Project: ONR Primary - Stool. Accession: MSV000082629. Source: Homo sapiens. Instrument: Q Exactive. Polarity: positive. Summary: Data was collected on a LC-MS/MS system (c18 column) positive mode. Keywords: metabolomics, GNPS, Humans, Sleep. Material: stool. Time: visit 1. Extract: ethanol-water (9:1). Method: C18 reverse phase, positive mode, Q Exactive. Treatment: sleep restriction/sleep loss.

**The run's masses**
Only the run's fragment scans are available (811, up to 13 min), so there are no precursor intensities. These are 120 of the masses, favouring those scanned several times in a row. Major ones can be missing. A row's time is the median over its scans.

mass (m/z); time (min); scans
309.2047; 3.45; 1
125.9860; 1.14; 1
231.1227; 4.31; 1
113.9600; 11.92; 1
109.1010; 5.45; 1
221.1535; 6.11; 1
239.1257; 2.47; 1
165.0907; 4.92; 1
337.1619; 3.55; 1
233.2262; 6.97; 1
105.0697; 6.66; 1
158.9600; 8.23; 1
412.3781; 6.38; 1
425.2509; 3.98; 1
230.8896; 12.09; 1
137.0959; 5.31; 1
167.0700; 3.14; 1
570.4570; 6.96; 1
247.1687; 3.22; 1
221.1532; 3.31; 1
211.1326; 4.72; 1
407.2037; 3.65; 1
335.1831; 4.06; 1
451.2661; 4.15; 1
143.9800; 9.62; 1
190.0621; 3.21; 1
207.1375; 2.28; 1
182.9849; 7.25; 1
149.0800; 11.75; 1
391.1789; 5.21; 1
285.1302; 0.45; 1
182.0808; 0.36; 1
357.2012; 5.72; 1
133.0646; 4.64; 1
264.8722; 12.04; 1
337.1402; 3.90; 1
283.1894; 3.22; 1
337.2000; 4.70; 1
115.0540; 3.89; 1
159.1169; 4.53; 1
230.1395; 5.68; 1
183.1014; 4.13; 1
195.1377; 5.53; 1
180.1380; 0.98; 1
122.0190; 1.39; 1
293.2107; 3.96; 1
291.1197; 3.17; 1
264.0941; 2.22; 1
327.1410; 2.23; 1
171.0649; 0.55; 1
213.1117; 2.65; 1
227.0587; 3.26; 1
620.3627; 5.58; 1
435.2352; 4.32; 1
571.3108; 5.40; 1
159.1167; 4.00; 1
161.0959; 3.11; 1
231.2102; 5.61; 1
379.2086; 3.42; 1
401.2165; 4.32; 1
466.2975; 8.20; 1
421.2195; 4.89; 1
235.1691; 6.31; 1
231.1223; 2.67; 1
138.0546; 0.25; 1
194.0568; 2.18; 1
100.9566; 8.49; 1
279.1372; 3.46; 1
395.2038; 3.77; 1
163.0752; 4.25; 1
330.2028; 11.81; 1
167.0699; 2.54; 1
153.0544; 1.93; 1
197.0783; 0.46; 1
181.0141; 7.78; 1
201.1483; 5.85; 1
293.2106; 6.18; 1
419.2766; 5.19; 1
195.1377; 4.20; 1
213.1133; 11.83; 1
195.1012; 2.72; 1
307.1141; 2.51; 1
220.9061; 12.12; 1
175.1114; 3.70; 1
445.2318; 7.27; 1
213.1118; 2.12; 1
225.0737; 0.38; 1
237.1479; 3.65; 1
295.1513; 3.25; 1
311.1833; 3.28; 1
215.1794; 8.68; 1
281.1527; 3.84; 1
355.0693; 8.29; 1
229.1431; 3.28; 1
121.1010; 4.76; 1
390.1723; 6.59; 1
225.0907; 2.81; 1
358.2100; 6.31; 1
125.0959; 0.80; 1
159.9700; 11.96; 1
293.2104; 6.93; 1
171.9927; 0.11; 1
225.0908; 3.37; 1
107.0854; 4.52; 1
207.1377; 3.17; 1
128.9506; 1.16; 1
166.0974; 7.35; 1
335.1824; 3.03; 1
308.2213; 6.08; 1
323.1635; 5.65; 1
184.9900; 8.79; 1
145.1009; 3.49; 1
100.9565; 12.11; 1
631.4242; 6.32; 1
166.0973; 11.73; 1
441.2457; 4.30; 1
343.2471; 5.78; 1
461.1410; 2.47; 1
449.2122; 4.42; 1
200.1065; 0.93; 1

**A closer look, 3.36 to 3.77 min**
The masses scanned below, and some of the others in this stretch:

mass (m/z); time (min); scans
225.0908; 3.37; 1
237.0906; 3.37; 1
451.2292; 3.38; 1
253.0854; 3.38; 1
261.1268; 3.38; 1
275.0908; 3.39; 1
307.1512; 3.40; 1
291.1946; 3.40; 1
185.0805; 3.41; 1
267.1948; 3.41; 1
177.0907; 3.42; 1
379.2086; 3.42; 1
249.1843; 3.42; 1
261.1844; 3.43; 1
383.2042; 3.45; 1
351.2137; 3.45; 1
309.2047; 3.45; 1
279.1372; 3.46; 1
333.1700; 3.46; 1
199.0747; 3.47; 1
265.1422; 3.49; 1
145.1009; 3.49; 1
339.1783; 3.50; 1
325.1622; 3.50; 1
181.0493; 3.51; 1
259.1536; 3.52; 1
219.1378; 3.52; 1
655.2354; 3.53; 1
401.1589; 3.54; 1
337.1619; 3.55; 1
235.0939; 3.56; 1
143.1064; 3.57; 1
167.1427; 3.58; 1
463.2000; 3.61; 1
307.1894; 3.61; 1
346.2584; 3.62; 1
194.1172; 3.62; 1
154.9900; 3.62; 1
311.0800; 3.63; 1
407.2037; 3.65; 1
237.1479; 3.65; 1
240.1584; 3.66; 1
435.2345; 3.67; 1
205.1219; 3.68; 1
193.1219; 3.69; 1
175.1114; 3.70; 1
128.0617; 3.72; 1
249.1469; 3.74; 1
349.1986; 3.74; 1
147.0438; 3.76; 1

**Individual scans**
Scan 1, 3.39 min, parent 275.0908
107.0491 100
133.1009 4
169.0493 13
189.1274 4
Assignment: C15H15O5+; most likely C15H14O5 as [M+H]+. No structure assigned. (p = 0.92).
Assigned peaks: 107.0491 = C7H7O+ | 169.0493 = C8H9O4+

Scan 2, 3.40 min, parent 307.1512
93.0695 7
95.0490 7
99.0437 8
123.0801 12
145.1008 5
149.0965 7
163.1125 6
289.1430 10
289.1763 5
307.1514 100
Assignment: Tentative composition C15H24NaO5+. (p = 0.65).
Assigned peaks: 93.0695 = C7H9+ | 95.0490 = C6H7O+ | 99.0437 = C5H7O2+ | 123.0801 = C8H11O+ | 145.1008 = C11H13+ | 149.0965 = C10H13O+ | 163.1125 = C11H15O+ | 307.1514 = precursor

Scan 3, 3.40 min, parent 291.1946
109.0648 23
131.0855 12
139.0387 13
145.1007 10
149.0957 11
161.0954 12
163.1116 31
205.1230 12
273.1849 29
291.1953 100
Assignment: Composition C18H27O3+; not identified further. (p = 1.00).
Assigned peaks: 109.0648 = C7H9O+ | 131.0855 = C10H11+ | 139.0387 = C7H7O3+ | 145.1007 = C11H13+ | 149.0957 = C10H13O+ | 161.0954 = C11H13O+ | 163.1116 = C11H15O+ | 205.1230 = C13H17O2+ | 273.1849 = C18H25O2+ | 291.1953 = precursor

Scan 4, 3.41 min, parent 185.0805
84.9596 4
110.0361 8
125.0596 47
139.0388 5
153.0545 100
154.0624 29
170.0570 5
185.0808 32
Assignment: Level 2: 3,4,5-Trimethoxyphenol | C9H12O4 | [M+H]+ | COc1cc(O)cc(OC)c1OC. Belongs to Phenols.
Assigned peaks: 125.0596 = C7H9O2+ | 139.0388 = C7H7O3+ | 153.0545 = C8H9O3+ | 154.0624 = C8H10O3+• | 185.0808 = precursor

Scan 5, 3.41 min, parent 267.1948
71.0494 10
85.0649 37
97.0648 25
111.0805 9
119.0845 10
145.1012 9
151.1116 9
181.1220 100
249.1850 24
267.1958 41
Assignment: Composition C16H27O3+; not identified further. (p = 0.98).
Assigned peaks: 71.0494 = C4H7O+ | 85.0649 = C5H9O+ | 97.0648 = C6H9O+ | 111.0805 = C7H11O+ | 119.0845 = C9H11+ | 145.1012 = C11H13+ | 151.1116 = C10H15O+ | 181.1220 = C11H17O2+ | 249.1850 = C16H25O2+ | 267.1958 = precursor

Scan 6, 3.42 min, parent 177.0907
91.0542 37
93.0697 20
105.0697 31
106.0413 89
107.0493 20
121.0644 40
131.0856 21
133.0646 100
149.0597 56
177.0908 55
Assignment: Composition C11H13O2+; not identified further. (p = 1.00).
Assigned peaks: 91.0542 = C7H7+ | 93.0697 = C7H9+ | 105.0697 = C8H9+ | 106.0413 = C7H6O+• | 107.0493 = C7H7O+ | 121.0644 = C8H9O+ | 131.0856 = C10H11+ | 133.0646 = C9H9O+ | 149.0597 = C9H9O2+ | 177.0908 = precursor

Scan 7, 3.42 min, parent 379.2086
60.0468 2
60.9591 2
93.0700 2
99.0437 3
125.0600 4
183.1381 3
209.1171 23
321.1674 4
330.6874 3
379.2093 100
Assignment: Tentative composition C17H27N6O4+. This spectrum alone may not be enough to confirm it. (p = 0.63).
Possible structures for C17H26N6O4 [M+H]+ (probability): 38% Arg-Gly-Phe, NC(N)=NCCCC(N)C(=O)NCC(=O)NC(Cc1ccccc1)C(=O)O | 62% something else
Assigned peaks: 93.0700 = C7H9+ | 99.0437 = C5H7O2+ | 125.0600 = C7H9O2+ | 183.1381 = C11H19O2+ | 209.1171 = C12H17O3+ | 321.1674 = C14H21N6O3+ | 379.2093 = precursor

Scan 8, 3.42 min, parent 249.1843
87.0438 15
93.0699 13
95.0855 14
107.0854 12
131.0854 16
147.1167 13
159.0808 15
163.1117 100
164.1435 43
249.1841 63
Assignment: C16H25O2+; most likely C16H24O2 as [M+H]+. No structure assigned. (p = 0.82).
Assigned peaks: 87.0438 = C4H7O2+ | 93.0699 = C7H9+ | 95.0855 = C7H11+ | 107.0854 = C8H11+ | 131.0854 = C10H11+ | 147.1167 = C11H15+ | 163.1117 = C11H15O+ | 249.1841 = precursor

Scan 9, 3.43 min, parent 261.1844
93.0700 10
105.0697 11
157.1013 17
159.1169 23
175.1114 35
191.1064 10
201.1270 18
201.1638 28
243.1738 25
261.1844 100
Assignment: Composition C17H25O2+; not identified further. (p = 0.99).
Assigned peaks: 93.0700 = C7H9+ | 105.0697 = C8H9+ | 157.1013 = C12H13+ | 159.1169 = C12H15+ | 175.1114 = C12H15O+ | 191.1064 = C12H15O2+ | 201.1270 = C14H17O+ | 201.1638 = C15H21+ | 243.1738 = C17H23O+ | 261.1844 = precursor

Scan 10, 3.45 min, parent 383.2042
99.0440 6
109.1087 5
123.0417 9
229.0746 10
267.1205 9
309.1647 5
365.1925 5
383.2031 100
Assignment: Tentative composition C18H32NaO7+. This scan alone may not settle the call. (p = 0.57).
Possible structures for C18H32O7 [M+Na]+ (probability): 33% Tributyl citrate, CCCCOC(=O)CC(O)(CC(=O)OCCCC)C(=O)OCCCC | 67% something else
Assigned peaks: 99.0440 = C5H7O2+ | 123.0417 = C5H8NaO2+ | 267.1205 = C12H20NaO5+ | 365.1925 = C18H30NaO6+ | 383.2031 = precursor

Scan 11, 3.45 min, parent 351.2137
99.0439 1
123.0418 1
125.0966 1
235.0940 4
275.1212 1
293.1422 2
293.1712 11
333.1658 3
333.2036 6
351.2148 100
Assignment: C18H32NaO5+; most likely C18H32O5 as [M+Na]+. No structure assigned. (p = 0.89).
Assigned peaks: 99.0439 = C5H7O2+ | 123.0418 = C5H8NaO2+ | 125.0966 = C8H13O+ | 235.0940 = C11H16NaO4+ | 293.1712 = C15H26NaO4+ | 333.2036 = C18H30NaO4+ | 351.2148 = precursor

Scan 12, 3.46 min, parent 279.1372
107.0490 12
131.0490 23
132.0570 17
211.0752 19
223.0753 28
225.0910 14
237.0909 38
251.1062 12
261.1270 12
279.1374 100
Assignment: Composition C19H19O2+; not identified further. (p = 0.96).
Assigned peaks: 107.0490 = C7H7O+ | 131.0490 = C9H7O+ | 132.0570 = C9H8O+• | 211.0752 = C14H11O2+ | 223.0753 = C15H11O2+ | 225.0910 = C15H13O2+ | 237.0909 = C16H13O2+ | 251.1062 = C17H15O2+ | 261.1270 = C19H17O+ | 279.1374 = precursor

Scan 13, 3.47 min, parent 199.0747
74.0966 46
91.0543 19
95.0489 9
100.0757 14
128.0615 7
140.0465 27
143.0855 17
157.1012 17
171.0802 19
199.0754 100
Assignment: Tentative composition C13H11O2+. This spectrum alone may not be enough to confirm it.

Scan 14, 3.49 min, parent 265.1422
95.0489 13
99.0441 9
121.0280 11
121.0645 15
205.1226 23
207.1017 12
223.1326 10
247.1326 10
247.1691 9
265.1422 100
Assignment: Tentative composition C15H21O4+. (p = 0.84).
Assigned peaks: 95.0489 = C6H7O+ | 99.0441 = C5H7O2+ | 121.0280 = C7H5O2+ | 121.0645 = C8H9O+ | 205.1226 = C13H17O2+ | 207.1017 = C12H15O3+ | 223.1326 = C13H19O3+ | 247.1326 = C15H19O3+ | 265.1422 = precursor

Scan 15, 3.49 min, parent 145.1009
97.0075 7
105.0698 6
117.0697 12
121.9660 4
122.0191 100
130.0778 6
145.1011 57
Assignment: Composition C11H13+; not identified further. Much of the strong signal is not assigned to this ion.

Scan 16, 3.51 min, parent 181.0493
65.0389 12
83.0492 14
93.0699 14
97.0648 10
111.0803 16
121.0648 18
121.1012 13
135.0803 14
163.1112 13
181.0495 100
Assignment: [M+H-H2O]+ of C9H10O5; a weak lead is Syringic acid, COc1cc(C(=O)O)cc(OC)c1O or something close to it. (p = 0.62).
Possible structures for C9H10O5 [M+H-H2O]+ (probability): 35% Syringic acid, COc1cc(C(=O)O)cc(OC)c1O | 5% 3-Hydroxy-4,5-dimethoxybenzoic acid, COc1cc(C(=O)O)cc(O)c1OC | 60% something else
Assigned peaks: 65.0389 = C5H5+ | 83.0492 = C5H7O+ | 93.0699 = C7H9+ | 97.0648 = C6H9O+ | 181.0495 = precursor

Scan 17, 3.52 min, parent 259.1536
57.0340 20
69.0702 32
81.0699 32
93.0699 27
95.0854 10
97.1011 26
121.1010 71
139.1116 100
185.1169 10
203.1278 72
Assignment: Tentative composition C13H23O5+. (p = 0.88).
Possible structures for C13H22O5 [M+H]+ (probability): 22% 10-(oxiran-2-ylmethoxy)-10-oxodecanoic acid, O=C(O)CCCCCCCCC(=O)OCC1CO1 | 78% something else
Assigned peaks: 57.0340 = C3H5O+ | 69.0702 = C5H9+ | 81.0699 = C6H9+ | 93.0699 = C7H9+ | 95.0854 = C7H11+ | 97.1011 = C7H13+ | 121.1010 = C9H13+ | 139.1116 = C9H15O+ | 185.1169 = C10H17O3+ | 203.1278 = C10H19O4+

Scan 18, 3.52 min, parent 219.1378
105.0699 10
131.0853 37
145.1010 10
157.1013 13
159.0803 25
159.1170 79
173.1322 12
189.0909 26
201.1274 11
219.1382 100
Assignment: Composition C14H19O2+; not identified further. (p = 1.00).
Assigned peaks: 105.0699 = C8H9+ | 131.0853 = C10H11+ | 145.1010 = C11H13+ | 157.1013 = C12H13+ | 159.0803 = C11H11O+ | 159.1170 = C12H15+ | 173.1322 = C13H17+ | 189.0909 = C12H13O2+ | 201.1274 = C14H17O+ | 219.1382 = precursor

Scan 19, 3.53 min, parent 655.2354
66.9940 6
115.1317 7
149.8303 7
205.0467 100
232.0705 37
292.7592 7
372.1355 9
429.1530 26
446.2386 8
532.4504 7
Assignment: Tentative composition C32H40NaO13+. (p = 0.74).
Assigned peaks: 205.0467 = C9H10NaO4+ | 232.0705 = C11H13NaO4+•

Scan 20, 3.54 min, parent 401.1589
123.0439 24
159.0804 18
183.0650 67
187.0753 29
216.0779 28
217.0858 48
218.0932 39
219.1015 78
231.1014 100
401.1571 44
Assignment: Composition C22H25O7+; not identified further. (p = 1.00).
Possible structures for C22H26O8 [M+H-H2O]+ (probability): 7% COc1cc2c(c(OC)c1O)C1c3c(cc(OC)c(O)c3OC)OCC(C2)C1CO | 5% syringaresinol, COc1cc(C2OCC3C(c4cc(OC)c(O)c(OC)c4)OCC23)cc(OC)c1O | 88% something else
Assigned peaks: 123.0439 = C7H7O2+ | 159.0804 = C11H11O+ | 183.0650 = C9H11O4+ | 187.0753 = C12H11O2+ | 216.0779 = C13H12O3+• | 217.0858 = C13H13O3+ | 218.0932 = C13H14O3+• | 219.1015 = C13H15O3+ | 231.1014 = C14H15O3+ | 401.1571 = precursor

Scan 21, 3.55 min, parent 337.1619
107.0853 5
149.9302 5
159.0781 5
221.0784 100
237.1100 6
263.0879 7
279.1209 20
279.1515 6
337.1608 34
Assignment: Tentative composition C16H26NaO6+. (p = 0.71).
Assigned peaks: 107.0853 = C8H11+ | 159.0781 = C9H12NaO+ | 221.0784 = C10H14NaO4+ | 237.1100 = C11H18NaO4+ | 263.0879 = C12H16NaO5+ | 279.1209 = C13H20NaO5+ | 337.1608 = precursor

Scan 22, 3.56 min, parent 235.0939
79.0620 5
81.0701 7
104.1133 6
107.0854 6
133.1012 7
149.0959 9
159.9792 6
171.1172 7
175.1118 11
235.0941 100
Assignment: Tentative composition C11H16NaO4+. This ion alone may not settle the call.

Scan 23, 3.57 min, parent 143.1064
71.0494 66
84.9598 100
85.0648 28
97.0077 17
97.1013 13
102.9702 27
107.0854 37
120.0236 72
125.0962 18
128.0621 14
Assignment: Composition C8H15O2+; not identified further. Much of the strong signal is not assigned to this ion.

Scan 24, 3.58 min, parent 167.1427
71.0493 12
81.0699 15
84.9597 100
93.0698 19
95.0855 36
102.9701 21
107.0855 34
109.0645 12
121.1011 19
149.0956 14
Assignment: C11H19O+; most likely C11H18O as [M+H]+. No structure assigned. (p = 0.74).
Assigned peaks: 71.0493 = C4H7O+ | 81.0699 = C6H9+ | 93.0698 = C7H9+ | 95.0855 = C7H11+ | 107.0855 = C8H11+ | 109.0645 = C7H9O+ | 121.1011 = C9H13+

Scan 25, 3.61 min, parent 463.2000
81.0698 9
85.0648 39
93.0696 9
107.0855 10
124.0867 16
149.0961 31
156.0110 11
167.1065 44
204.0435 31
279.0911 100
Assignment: C22H31N4O5S+; most likely C22H30N4O5S as [M+H]+. No structure assigned. (p = 0.72). Likely class: Benzene and substituted derivatives.
Assigned peaks: 81.0698 = C6H9+ | 85.0648 = C5H9O+ | 93.0696 = C7H9+ | 107.0855 = C8H11+ | 124.0867 = C6H10N3+ | 149.0961 = C10H13O+ | 156.0110 = C6H6NO2S+ | 167.1065 = C10H15O2+ | 279.0911 = C12H15N4O2S+

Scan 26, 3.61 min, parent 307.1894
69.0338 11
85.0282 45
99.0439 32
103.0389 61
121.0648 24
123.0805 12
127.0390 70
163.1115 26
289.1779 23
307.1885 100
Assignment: Tentative composition C18H27O4+. (p = 0.87).
Assigned peaks: 69.0338 = C4H5O+ | 85.0282 = C4H5O2+ | 99.0439 = C5H7O2+ | 103.0389 = C4H7O3+ | 121.0648 = C8H9O+ | 123.0805 = C8H11O+ | 127.0390 = C6H7O3+ | 163.1115 = C11H15O+ | 307.1885 = precursor

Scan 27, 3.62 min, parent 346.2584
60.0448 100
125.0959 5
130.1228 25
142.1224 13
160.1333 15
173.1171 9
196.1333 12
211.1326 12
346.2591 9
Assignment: C18H36NO5+; most likely C18H35NO5 as [M+H]+. No structure assigned. This scan alone may not settle the call. (p = 0.72).
Assigned peaks: 60.0448 = C2H6NO+ | 125.0959 = C8H13O+ | 130.1228 = C7H16NO+ | 142.1224 = C8H16NO+ | 160.1333 = C8H18NO2+ | 173.1171 = C9H17O3+ | 346.2591 = precursor

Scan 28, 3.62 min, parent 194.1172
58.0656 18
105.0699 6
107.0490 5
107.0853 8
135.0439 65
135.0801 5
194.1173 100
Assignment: C11H16NO2+; most likely C11H16NO2 as [M]+. No structure assigned. (p = 0.84).
Possible structures for C11H16NO2 [M]+ (probability): 51% (4-carboxyphenyl)methyl-trimethylazanium, C[N+](C)(C)Cc1ccc(C(=O)O)cc1 | 6% (3-carboxyphenyl)methyl-trimethylazanium, C[N+](C)(C)Cc1cccc(C(=O)O)c1 | 43% something else
Assigned peaks: 58.0656 = C3H8N+ | 105.0699 = C8H9+ | 107.0490 = C7H7O+ | 107.0853 = C8H11+ | 135.0439 = C8H7O2+ | 135.0801 = C9H11O+ | 194.1173 = precursor

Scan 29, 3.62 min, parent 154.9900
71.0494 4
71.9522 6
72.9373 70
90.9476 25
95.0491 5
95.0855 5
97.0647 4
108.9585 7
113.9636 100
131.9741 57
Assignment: Reads as inorganic or metal-containing ion. (p = 0.80)

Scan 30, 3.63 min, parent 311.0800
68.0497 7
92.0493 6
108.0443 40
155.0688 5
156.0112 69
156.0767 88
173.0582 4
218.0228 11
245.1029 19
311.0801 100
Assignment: Neutral formula C12H14N4O4S ([M+H]+); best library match Sulfadimethoxine, SMILES COc1cc(NS(=O)(=O)c2ccc(N)cc2)nc(OC)n1. The isomer Sulfadoxine (COc1ncnc(NS(=O)(=O)c2ccc(N)cc2)c1OC) fits about as well. Class: Benzenoids / Benzene and substituted derivatives.
Assigned peaks: 92.0493 = C6H6N+ | 108.0443 = C6H6NO+ | 156.0112 = C6H6NO2S+ | 156.0767 = C6H10N3O2+ | 218.0228 = C6H8N3O4S+ | 245.1029 = C12H13N4O2+ | 311.0801 = precursor

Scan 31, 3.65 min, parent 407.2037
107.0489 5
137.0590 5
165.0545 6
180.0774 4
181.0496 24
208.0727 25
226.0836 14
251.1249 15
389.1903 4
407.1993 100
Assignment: Formula candidates: C20H32NaO7+ 0.63. The first would be C20H32O7 as [M+Na]+. Assuming C20H32NaO7+: fragment formulas: 251.1249 C12H20NaO4+, 181.0496 C9H9O4+, 165.0545 C9H9O3+, 137.0590 C8H9O2+, 107.0489 C7H7O+.

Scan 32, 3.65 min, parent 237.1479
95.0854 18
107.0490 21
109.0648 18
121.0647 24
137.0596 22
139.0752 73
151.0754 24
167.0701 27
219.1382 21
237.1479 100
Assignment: Composition C14H21O3+; not identified further. (p = 1.00).
Assigned peaks: 95.0854 = C7H11+ | 107.0490 = C7H7O+ | 109.0648 = C7H9O+ | 121.0647 = C8H9O+ | 137.0596 = C8H9O2+ | 139.0752 = C8H11O2+ | 151.0754 = C9H11O2+ | 167.0701 = C9H11O3+ | 219.1382 = C14H19O2+ | 237.1479 = precursor

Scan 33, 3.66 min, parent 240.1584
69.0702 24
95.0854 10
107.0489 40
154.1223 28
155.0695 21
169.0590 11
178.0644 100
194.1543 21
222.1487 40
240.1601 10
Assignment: Losses from the precursor: H2O to 222.1487, CH2O2 to 194.1543. Low-mass fragments fit 154.1223 C9H16NO+, 107.0489 C7H7O+, 95.0854 C7H11+, 69.0702 C5H9+.

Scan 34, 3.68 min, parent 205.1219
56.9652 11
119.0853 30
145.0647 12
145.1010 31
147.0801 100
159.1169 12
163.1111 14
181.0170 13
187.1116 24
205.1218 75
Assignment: Composition C13H17O2+; not identified further. (p = 1.00).
Assigned peaks: 119.0853 = C9H11+ | 145.0647 = C10H9O+ | 145.1010 = C11H13+ | 147.0801 = C10H11O+ | 159.1169 = C12H15+ | 163.1111 = C11H15O+ | 187.1116 = C13H15O+ | 205.1218 = precursor

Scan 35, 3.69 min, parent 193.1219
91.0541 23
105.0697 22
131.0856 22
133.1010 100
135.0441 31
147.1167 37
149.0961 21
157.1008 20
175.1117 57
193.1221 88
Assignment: Composition C12H17O2+; not identified further. (p = 1.00).
Possible structures for C12H16O2 [M+H]+ (probability): 10% CC(=O)OC1CC2CC1C1CC=CC21 | 6% C=C(C)C1C=CC2(C)OC(=O)CC2C1 | 84% something else
Assigned peaks: 91.0541 = C7H7+ | 105.0697 = C8H9+ | 131.0856 = C10H11+ | 133.1010 = C10H13+ | 135.0441 = C8H7O2+ | 147.1167 = C11H15+ | 149.0961 = C10H13O+ | 157.1008 = C12H13+ | 175.1117 = C12H15O+ | 193.1221 = precursor

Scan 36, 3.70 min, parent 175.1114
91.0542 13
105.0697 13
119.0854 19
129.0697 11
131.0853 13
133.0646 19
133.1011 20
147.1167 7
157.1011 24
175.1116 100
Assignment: Composition C12H15O+; not identified further. (p = 1.00).
Assigned peaks: 91.0542 = C7H7+ | 105.0697 = C8H9+ | 119.0854 = C9H11+ | 129.0697 = C10H9+ | 131.0853 = C10H11+ | 133.0646 = C9H9O+ | 133.1011 = C10H13+ | 147.1167 = C11H15+ | 157.1011 = C12H13+ | 175.1116 = precursor

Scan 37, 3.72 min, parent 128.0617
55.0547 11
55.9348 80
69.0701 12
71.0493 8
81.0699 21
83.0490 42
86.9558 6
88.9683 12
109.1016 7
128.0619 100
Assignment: Unknown.

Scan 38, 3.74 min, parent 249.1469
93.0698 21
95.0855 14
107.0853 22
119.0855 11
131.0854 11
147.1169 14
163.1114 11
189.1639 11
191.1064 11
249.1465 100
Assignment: Low-mass fragments fit 163.1114 C11H15O+, 147.1169 C11H15+, 131.0854 C10H11+, 119.0855 C9H11+, 107.0853 C8H11+, 95.0855 C7H11+, 93.0698 C7H9+.

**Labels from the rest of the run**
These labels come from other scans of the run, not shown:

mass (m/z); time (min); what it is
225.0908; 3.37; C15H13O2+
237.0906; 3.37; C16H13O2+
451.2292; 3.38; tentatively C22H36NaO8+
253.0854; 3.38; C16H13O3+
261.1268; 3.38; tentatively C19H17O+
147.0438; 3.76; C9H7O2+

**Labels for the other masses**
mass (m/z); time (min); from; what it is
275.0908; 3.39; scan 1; probably C15H14O5 [M+H]+
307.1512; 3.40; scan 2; tentatively C15H24NaO5+
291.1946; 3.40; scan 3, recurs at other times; C18H27O3+ (perhaps background, or a peak's tail)
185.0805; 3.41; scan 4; putatively 3,4,5-Trimethoxyphenol, C9H12O4 [M+H]+
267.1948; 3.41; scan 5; C16H27O3+
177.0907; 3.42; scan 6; C11H13O2+
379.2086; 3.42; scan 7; tentatively C17H27N6O4+
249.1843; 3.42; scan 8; probably C16H24O2 [M+H]+
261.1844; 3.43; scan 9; C17H25O2+
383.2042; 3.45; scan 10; tentatively C18H32NaO7+
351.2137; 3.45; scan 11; probably C18H32O5 [M+Na]+
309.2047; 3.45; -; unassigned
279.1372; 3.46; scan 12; C19H19O2+
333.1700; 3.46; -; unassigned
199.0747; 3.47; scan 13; tentatively C13H11O2+
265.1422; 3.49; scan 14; tentatively C15H21O4+
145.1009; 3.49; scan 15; probably C11H13+ (the spectrum may be mixed)
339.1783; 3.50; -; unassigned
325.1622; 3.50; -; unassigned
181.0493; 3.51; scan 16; tentatively Syringic acid or an isomer, C9H10O5 [M+H-H2O]+
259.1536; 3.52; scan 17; tentatively C13H23O5+
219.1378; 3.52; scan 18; C14H19O2+
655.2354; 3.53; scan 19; tentatively C32H40NaO13+
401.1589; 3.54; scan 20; C22H25O7+
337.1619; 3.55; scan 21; tentatively C16H26NaO6+
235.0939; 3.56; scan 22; tentatively C11H16NaO4+
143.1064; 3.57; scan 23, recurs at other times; probably C8H15O2+ (the spectrum may be mixed) (perhaps background, or a peak's tail)
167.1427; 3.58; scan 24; probably C11H18O [M+H]+
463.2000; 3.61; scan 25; probably C22H30N4O5S [M+H]+
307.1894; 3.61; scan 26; tentatively C18H27O4+
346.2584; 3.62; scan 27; probably C18H35NO5 [M+H]+
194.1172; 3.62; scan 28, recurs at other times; probably C11H16NO2 [M]+ (perhaps background, or a peak's tail)
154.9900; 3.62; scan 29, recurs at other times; probably an inorganic or metal-containing ion (perhaps background, or a peak's tail)
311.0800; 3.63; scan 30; putatively Sulfadimethoxine or an isomer, C12H14N4O4S [M+H]+, often an added standard
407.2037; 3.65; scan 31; unassigned
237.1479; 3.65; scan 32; C14H21O3+
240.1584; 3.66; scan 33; unassigned
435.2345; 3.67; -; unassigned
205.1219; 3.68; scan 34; C13H17O2+
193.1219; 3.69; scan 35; C12H17O2+
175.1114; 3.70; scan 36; C12H15O+
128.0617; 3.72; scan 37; unassigned
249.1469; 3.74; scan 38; unassigned
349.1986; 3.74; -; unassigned